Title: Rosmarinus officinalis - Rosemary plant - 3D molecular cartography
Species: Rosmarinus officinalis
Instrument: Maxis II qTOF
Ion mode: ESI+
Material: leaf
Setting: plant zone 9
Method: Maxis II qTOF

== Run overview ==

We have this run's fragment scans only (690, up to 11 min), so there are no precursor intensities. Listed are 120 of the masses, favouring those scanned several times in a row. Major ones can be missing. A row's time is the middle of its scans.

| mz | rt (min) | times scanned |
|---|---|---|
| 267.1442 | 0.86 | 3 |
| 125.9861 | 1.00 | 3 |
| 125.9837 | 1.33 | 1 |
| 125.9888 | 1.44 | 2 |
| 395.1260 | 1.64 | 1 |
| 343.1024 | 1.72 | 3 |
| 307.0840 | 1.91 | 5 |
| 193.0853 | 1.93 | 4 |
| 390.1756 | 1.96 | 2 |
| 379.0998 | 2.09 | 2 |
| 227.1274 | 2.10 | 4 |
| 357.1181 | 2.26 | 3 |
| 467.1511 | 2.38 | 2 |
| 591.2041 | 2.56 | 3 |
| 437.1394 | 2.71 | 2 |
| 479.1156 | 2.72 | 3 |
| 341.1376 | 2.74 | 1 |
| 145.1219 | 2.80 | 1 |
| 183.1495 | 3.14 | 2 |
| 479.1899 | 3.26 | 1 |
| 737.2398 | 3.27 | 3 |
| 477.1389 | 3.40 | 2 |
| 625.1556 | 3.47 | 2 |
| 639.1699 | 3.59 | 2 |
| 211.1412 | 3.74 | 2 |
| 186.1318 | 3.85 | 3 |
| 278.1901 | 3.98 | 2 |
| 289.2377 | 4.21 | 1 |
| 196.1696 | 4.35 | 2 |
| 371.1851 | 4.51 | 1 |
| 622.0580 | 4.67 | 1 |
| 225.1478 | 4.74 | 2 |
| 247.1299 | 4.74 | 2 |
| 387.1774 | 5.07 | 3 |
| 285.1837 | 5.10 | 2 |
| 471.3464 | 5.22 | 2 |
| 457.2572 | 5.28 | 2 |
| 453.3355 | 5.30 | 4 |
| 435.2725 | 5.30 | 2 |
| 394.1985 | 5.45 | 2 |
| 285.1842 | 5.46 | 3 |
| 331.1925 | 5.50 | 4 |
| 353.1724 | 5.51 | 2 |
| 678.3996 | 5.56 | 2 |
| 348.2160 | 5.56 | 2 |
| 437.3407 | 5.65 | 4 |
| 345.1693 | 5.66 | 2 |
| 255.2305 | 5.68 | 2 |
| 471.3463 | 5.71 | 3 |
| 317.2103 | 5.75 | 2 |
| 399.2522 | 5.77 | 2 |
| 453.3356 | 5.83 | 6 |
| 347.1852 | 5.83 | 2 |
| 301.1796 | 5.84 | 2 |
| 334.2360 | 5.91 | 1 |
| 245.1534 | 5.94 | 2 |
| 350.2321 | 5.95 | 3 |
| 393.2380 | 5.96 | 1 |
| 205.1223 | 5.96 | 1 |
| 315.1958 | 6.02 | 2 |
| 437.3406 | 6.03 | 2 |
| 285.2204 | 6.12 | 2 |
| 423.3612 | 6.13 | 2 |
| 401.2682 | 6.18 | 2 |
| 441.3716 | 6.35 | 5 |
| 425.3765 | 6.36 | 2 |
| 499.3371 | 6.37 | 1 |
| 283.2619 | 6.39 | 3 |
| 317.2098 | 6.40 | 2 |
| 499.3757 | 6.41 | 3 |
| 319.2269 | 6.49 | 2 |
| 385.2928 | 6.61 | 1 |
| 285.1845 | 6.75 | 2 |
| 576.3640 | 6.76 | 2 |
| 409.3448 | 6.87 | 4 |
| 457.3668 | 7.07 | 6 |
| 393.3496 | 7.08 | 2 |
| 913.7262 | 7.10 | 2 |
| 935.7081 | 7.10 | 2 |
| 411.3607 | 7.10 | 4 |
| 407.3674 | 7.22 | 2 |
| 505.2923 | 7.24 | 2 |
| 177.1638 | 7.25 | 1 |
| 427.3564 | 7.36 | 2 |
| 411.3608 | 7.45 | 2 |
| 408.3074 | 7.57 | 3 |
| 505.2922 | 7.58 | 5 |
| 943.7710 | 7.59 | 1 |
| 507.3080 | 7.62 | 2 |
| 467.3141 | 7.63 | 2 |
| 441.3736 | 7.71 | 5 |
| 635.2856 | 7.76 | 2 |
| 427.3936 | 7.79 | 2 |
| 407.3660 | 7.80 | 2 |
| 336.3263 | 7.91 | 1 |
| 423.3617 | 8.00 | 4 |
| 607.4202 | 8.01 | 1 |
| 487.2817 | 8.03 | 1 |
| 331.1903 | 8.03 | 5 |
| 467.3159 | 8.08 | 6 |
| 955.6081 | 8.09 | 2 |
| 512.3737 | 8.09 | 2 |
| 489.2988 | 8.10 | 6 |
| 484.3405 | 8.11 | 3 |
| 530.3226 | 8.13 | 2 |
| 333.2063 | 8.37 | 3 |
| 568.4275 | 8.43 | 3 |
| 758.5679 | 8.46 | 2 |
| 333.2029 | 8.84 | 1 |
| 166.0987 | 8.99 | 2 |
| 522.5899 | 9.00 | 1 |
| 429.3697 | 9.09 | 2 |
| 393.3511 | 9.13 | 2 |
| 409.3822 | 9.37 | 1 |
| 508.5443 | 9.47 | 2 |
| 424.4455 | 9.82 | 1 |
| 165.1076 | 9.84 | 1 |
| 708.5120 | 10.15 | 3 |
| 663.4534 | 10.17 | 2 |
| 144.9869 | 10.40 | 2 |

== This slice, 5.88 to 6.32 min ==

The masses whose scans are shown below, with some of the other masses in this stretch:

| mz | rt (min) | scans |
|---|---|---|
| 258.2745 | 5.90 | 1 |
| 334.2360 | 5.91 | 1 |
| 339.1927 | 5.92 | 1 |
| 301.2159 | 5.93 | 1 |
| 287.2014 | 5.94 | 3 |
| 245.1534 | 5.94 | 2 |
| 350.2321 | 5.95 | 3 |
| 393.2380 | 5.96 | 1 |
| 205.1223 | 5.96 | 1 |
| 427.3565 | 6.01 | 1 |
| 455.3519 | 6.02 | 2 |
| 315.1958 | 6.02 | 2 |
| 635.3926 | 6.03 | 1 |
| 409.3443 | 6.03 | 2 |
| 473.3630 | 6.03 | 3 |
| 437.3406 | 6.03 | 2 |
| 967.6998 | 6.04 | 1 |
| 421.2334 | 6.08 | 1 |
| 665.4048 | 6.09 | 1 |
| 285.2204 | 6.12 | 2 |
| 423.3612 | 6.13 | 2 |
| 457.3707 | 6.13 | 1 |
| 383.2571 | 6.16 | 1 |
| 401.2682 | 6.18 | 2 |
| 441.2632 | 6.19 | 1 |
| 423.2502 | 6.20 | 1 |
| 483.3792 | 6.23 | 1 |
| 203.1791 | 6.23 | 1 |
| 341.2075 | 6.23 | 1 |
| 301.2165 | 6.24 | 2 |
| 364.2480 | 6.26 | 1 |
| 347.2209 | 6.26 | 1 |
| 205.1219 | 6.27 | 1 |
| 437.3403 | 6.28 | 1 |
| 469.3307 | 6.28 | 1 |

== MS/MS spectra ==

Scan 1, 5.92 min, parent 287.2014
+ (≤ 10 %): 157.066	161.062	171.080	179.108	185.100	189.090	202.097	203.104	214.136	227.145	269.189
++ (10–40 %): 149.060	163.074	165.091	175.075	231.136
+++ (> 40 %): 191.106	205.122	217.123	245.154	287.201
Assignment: Composition C19H27O2+; not identified further. Likely class: Prenol lipids. May be an in-source fragment.
Peak assignments: 149.060 C9H9O2+; 163.074 C10H11O2+; 165.091 C10H13O2+; 171.080 C12H11O+; 175.075 C11H11O2+; 189.090 C12H13O2+ (loss of C7H14); 191.106 C12H15O2+ (loss of C7H12); 205.122 C13H17O2+ (loss of C6H10); 217.123 C14H17O2+ (loss of C5H10); 245.154 C16H21O2+ (loss of C3H6); 269.189 C19H25O+ (loss of H2O); 287.201 C19H27O2+ (precursor)

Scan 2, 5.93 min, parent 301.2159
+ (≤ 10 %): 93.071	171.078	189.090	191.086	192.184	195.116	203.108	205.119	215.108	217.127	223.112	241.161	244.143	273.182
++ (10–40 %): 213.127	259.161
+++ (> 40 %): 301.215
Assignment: Best ion formula, uncertain: C20H29O2+.

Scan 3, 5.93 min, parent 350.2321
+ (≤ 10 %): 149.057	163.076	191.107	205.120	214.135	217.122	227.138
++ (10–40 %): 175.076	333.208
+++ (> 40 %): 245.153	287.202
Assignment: [M+NH4]+ of C20H28O4, probably Carnosic acid, CC(C)c1cc2c(c(O)c1O)C1(C(=O)O)CCCC(C)(C)C1CC2.
Peak assignments: 163.076 C10H11O2+; 191.107 C12H15O2+; 217.122 C14H17O2+; 245.153 C16H21O2+; 287.202 C19H27O2+ from *C12CCCC(C)(C)C1CCc1cc(C(C)C)c(O)c(O)c12
Structure candidates for C20H28O4 [M+NH4]+, most likely first: Carnosic acid, CC(C)c1cc2c(c(O)c1O)C1(C(=O)O)CCCC(C)(C)C1CC2 (72%); CC(C)c1cc(O)c2c(c1O)CCC1C(C)(C)CCCC21C(=O)O (7%); CC(C)c1cc2c(c(O)c1O)C1(OC=O)CCCC(C)(C)C1CC2 (5%); other (16%)

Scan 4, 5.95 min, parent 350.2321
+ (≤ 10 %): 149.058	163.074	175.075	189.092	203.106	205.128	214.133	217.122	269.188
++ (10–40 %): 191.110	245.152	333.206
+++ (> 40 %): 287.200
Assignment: [M+NH4]+ of C20H28O4, probably Carnosic acid, CC(C)c1cc2c(c(O)c1O)C1(C(=O)O)CCCC(C)(C)C1CC2.
Peak assignments: 175.075 C11H11O2+; 203.106 C13H15O2+; 217.122 C14H17O2+; 245.152 C16H21O2+; 287.200 C19H27O2+ from *C12CCCC(C)(C)C1CCc1cc(C(C)C)c(O)c(O)c12; 333.206 C20H29O4+ (loss of NH3)
Structure candidates for C20H28O4 [M+NH4]+, most likely first: Carnosic acid, CC(C)c1cc2c(c(O)c1O)C1(C(=O)O)CCCC(C)(C)C1CC2 (71%); CC(C)c1cc(O)c2c(c1O)CCC1C(C)(C)CCCC21C(=O)O (7%); CC(C)c1cc2c(c(O)c1O)C1(OC=O)CCCC(C)(C)C1CC2 (5%); other (17%)

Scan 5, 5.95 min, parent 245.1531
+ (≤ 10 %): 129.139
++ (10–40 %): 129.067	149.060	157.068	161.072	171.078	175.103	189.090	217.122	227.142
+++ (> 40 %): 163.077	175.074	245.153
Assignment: Composition C16H21O2+; not identified further. May be an in-source fragment.

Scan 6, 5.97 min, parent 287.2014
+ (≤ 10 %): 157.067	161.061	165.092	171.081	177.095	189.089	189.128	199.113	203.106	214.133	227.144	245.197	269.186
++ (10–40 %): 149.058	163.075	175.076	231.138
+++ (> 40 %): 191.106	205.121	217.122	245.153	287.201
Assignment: Composition C19H27O2+; not identified further. Likely class: Prenol lipids. May be an in-source fragment.
Peak assignments: 163.075 C10H11O2+; 175.076 C11H11O2+; 191.106 C12H15O2+ (loss of C7H12); 203.106 C13H15O2+ (loss of C6H12); 205.121 C13H17O2+ (loss of C6H10); 217.122 C14H17O2+ (loss of C5H10); 231.138 C15H19O2+ (loss of C4H8); 245.153 C16H21O2+ (loss of C3H6); 287.201 C19H27O2+ (precursor)

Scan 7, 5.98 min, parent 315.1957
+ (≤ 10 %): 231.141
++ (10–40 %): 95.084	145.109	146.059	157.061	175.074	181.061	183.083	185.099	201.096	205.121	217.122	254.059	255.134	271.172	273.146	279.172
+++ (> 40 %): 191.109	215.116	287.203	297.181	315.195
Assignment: Best ion formula, uncertain: C20H27O3+.

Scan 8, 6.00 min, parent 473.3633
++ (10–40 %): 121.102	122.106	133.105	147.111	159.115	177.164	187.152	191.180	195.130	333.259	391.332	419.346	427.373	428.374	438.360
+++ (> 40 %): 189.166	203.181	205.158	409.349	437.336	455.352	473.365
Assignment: Precursor loses H2O to 455.352. By mass alone: 121.102 C9H13+. Formula: undetermined. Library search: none.

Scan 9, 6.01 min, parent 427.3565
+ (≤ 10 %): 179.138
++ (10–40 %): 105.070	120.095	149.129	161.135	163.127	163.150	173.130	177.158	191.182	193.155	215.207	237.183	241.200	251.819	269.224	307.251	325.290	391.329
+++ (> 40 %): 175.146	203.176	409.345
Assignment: Precursor loses H2O to 409.345. By mass alone: 105.070 C8H9+. Formula: undetermined. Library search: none.

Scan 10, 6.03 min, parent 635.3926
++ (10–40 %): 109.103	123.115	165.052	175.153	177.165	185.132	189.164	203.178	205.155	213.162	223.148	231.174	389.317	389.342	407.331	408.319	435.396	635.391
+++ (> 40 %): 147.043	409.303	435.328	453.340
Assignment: Best ion formula, uncertain: C39H55O7+. A better scan would help confirm this.

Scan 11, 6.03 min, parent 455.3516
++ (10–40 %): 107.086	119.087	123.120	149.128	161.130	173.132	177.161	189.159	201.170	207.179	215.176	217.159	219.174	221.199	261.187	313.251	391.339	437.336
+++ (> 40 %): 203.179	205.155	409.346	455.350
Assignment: Composition C30H47O3+; not identified further.

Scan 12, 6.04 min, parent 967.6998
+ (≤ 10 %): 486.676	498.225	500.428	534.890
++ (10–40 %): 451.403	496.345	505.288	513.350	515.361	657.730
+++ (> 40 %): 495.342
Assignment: Best ion formula, uncertain: C60H96NaO8+. A better scan would help confirm this.
Peak assignments: 495.342 C30H48NaO4+

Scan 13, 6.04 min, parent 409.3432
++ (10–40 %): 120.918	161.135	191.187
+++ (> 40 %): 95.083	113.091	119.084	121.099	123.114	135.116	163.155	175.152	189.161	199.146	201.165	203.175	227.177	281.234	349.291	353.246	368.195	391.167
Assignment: By mass alone: 163.155 C6H19N4O+, 135.116 C10H15+. Formula: undetermined. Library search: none.

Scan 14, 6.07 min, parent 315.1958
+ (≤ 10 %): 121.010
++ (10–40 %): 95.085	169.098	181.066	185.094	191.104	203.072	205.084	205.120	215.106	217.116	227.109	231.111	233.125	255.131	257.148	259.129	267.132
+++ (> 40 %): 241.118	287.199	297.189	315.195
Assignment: Best ion formula, uncertain: C20H27O3+.

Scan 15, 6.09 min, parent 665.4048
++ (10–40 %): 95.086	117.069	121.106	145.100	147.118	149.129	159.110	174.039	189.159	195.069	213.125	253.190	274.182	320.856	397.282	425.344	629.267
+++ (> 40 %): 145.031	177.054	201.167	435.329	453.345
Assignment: Composition C40H57O8+; not identified further. A better scan would help confirm this. Some main peaks are unassigned, so the spectrum may be mixed.

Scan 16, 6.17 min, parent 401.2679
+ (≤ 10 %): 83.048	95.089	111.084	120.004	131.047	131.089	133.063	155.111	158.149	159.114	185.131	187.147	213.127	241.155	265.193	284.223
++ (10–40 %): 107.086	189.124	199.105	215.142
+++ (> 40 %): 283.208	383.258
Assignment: Best ion formula, uncertain: C25H37O4+. A better scan would help confirm this.

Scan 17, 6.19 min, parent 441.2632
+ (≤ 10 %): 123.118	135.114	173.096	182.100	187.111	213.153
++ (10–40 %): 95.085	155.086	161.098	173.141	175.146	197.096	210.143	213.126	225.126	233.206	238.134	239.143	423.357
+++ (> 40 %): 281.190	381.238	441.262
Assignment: Composition C27H37O5+; not identified further.
Peak assignments: 95.085 C7H11+; 155.086 C12H11+; 173.096 C12H13O+; 187.111 C13H15O+; 197.096 C14H13O+; 213.126 C15H17O+; 225.126 C16H17O+; 238.134 C17H18O+•; 239.143 C17H19O+; 281.190 C20H25O+; 441.262 C27H37O5+ (precursor)
Structure candidates for C27H38O6 [M+H-H2O]+, most likely first: CC(=O)OC1OC(=O)C=C1C1CC=C(CCC=C(C)CCC2=C(C)CCCC2(C)C)C(O)O1 (14%); other (86%)

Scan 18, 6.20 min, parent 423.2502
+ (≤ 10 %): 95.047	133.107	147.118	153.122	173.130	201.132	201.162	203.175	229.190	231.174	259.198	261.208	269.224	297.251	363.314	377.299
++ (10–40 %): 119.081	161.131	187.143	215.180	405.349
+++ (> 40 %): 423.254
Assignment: By mass alone: 161.131 C12H17+, 119.081 C4H11N2O2+. Formula: undetermined. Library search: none.

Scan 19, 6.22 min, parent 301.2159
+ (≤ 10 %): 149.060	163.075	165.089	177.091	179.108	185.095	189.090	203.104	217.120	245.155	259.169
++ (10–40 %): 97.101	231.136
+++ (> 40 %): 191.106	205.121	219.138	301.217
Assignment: Composition C20H29O2+; not identified further.
Peak assignments: 97.101 C7H13+; 149.060 C9H9O2+; 163.075 C10H11O2+; 177.091 C11H13O2+; 185.095 C13H13O+; 191.106 C12H15O2+; 205.121 C13H17O2+ (loss of C7H12); 219.138 C14H19O2+ (loss of C6H10); 259.169 C17H23O2+ (loss of C3H6); 301.217 C20H29O2+ (precursor)
Structure candidates for C20H28O2 [M+H]+, most likely first: Sugiol, CC(C)c1cc2c(cc1O)C1(C)CCCC(C)(C)C1CC2=O (8%); CC(C)C1=CC2=C(C(=O)C1=O)C1(C)CCCC(C)(C)C1CC2 (4%); other (88%)

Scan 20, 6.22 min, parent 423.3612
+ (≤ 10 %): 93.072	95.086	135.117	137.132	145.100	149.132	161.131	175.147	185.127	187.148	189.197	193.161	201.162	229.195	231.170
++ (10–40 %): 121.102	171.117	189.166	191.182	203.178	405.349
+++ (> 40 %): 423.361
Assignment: Composition C30H47O+; not identified further.
Peak assignments: 95.086 C7H11+; 121.102 C9H13+; 135.117 C10H15+; 137.132 C10H17+; 145.100 C11H13+; 149.132 C11H17+; 171.117 C13H15+; 175.147 C13H19+; 187.148 C14H19+; 201.162 C15H21+; 203.178 C15H23+; 229.195 C17H25+; 405.349 C30H45+ (loss of H2O); 423.361 C30H47O+ (precursor)
Structure candidates, most likely first: betulone, C=C(C)C1CCC2(CO)CCC3(C)C(CCC4C5(C)CCC(=O)C(C)(C)C5CCC43C)C12 as [M+H-H2O]+ (21%); C=C1CCC2(C)CCC3(C)C(=CCC4C5(C)CCCC(C)(C)C5CC(=O)C43C)C2C1C as [M+H]+ (6%); other (73%)

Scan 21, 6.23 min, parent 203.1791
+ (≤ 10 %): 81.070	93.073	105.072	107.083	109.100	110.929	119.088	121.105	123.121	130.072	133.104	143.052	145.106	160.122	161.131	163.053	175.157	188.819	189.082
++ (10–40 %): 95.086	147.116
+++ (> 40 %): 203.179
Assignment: Composition C15H23+; not identified further. A better scan would help confirm this.

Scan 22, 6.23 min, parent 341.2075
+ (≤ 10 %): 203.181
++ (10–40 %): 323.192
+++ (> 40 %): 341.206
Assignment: Best ion formula, uncertain: C20H30NaO3+. This ion alone may not settle the call.

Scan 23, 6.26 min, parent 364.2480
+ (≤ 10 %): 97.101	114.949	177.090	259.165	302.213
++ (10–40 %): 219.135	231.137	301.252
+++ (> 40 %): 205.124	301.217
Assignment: Best ion formula, uncertain: C21H34NO4+. This ion alone may not settle the call.
Peak assignments: 231.137 C15H19O2+; 301.217 C20H29O2+ (loss of CH5NO2)

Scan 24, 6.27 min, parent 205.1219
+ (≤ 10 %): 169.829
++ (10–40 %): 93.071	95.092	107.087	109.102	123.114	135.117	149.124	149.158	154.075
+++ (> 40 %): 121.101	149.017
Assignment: Best ion formula, uncertain: C13H17O2+.

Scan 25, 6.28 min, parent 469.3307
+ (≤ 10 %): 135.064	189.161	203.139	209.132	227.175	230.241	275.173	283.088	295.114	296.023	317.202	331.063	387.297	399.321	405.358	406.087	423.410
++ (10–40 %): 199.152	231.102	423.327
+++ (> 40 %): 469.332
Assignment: Composition C30H45O4+; not identified further. A better scan would help confirm this.

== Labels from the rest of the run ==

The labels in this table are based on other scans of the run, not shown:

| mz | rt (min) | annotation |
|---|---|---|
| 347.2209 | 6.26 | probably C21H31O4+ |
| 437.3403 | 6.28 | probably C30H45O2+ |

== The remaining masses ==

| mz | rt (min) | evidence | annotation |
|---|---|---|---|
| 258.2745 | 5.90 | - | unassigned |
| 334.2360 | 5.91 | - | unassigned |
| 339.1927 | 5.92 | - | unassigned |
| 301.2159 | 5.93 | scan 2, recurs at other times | tentatively C20H29O2+ (perhaps background, or a peak's tail) |
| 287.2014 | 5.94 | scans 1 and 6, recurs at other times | C19H27O2+ (perhaps background, or a peak's tail) |
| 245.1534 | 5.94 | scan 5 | probably C16H21O2+ |
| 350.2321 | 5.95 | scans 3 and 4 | likely Carnosic acid, C20H28O4 [M+NH4]+ |
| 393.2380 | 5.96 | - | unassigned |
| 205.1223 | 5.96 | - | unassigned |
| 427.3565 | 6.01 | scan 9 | unassigned |
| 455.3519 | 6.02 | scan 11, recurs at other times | probably C30H47O3+ (perhaps background, or a peak's tail) |
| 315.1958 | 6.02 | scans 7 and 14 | tentatively C20H27O3+ |
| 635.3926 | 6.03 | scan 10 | tentatively C39H55O7+ |
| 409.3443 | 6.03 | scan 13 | unassigned |
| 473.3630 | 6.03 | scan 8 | unassigned |
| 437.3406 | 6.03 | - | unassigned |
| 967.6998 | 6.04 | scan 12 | tentatively C60H96NaO8+ |
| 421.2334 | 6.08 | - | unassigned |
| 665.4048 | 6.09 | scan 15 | probably C40H57O8+ (the spectrum may be mixed) |
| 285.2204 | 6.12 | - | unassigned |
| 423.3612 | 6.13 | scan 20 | C30H47O+ |
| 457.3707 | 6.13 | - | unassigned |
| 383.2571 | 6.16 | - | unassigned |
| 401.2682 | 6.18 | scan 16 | tentatively C25H37O4+ |
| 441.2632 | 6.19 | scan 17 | C27H37O5+ |
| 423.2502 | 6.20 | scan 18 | unassigned |
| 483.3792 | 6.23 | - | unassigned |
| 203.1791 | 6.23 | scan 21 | probably C15H23+ |
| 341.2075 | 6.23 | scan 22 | tentatively C20H30NaO3+ |
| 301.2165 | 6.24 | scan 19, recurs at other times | C20H29O2+ (perhaps background, or a peak's tail) |
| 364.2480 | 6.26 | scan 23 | tentatively C21H34NO4+ |
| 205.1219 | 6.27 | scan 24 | tentatively C13H17O2+ |
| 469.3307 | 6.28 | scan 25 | probably C30H45O4+ |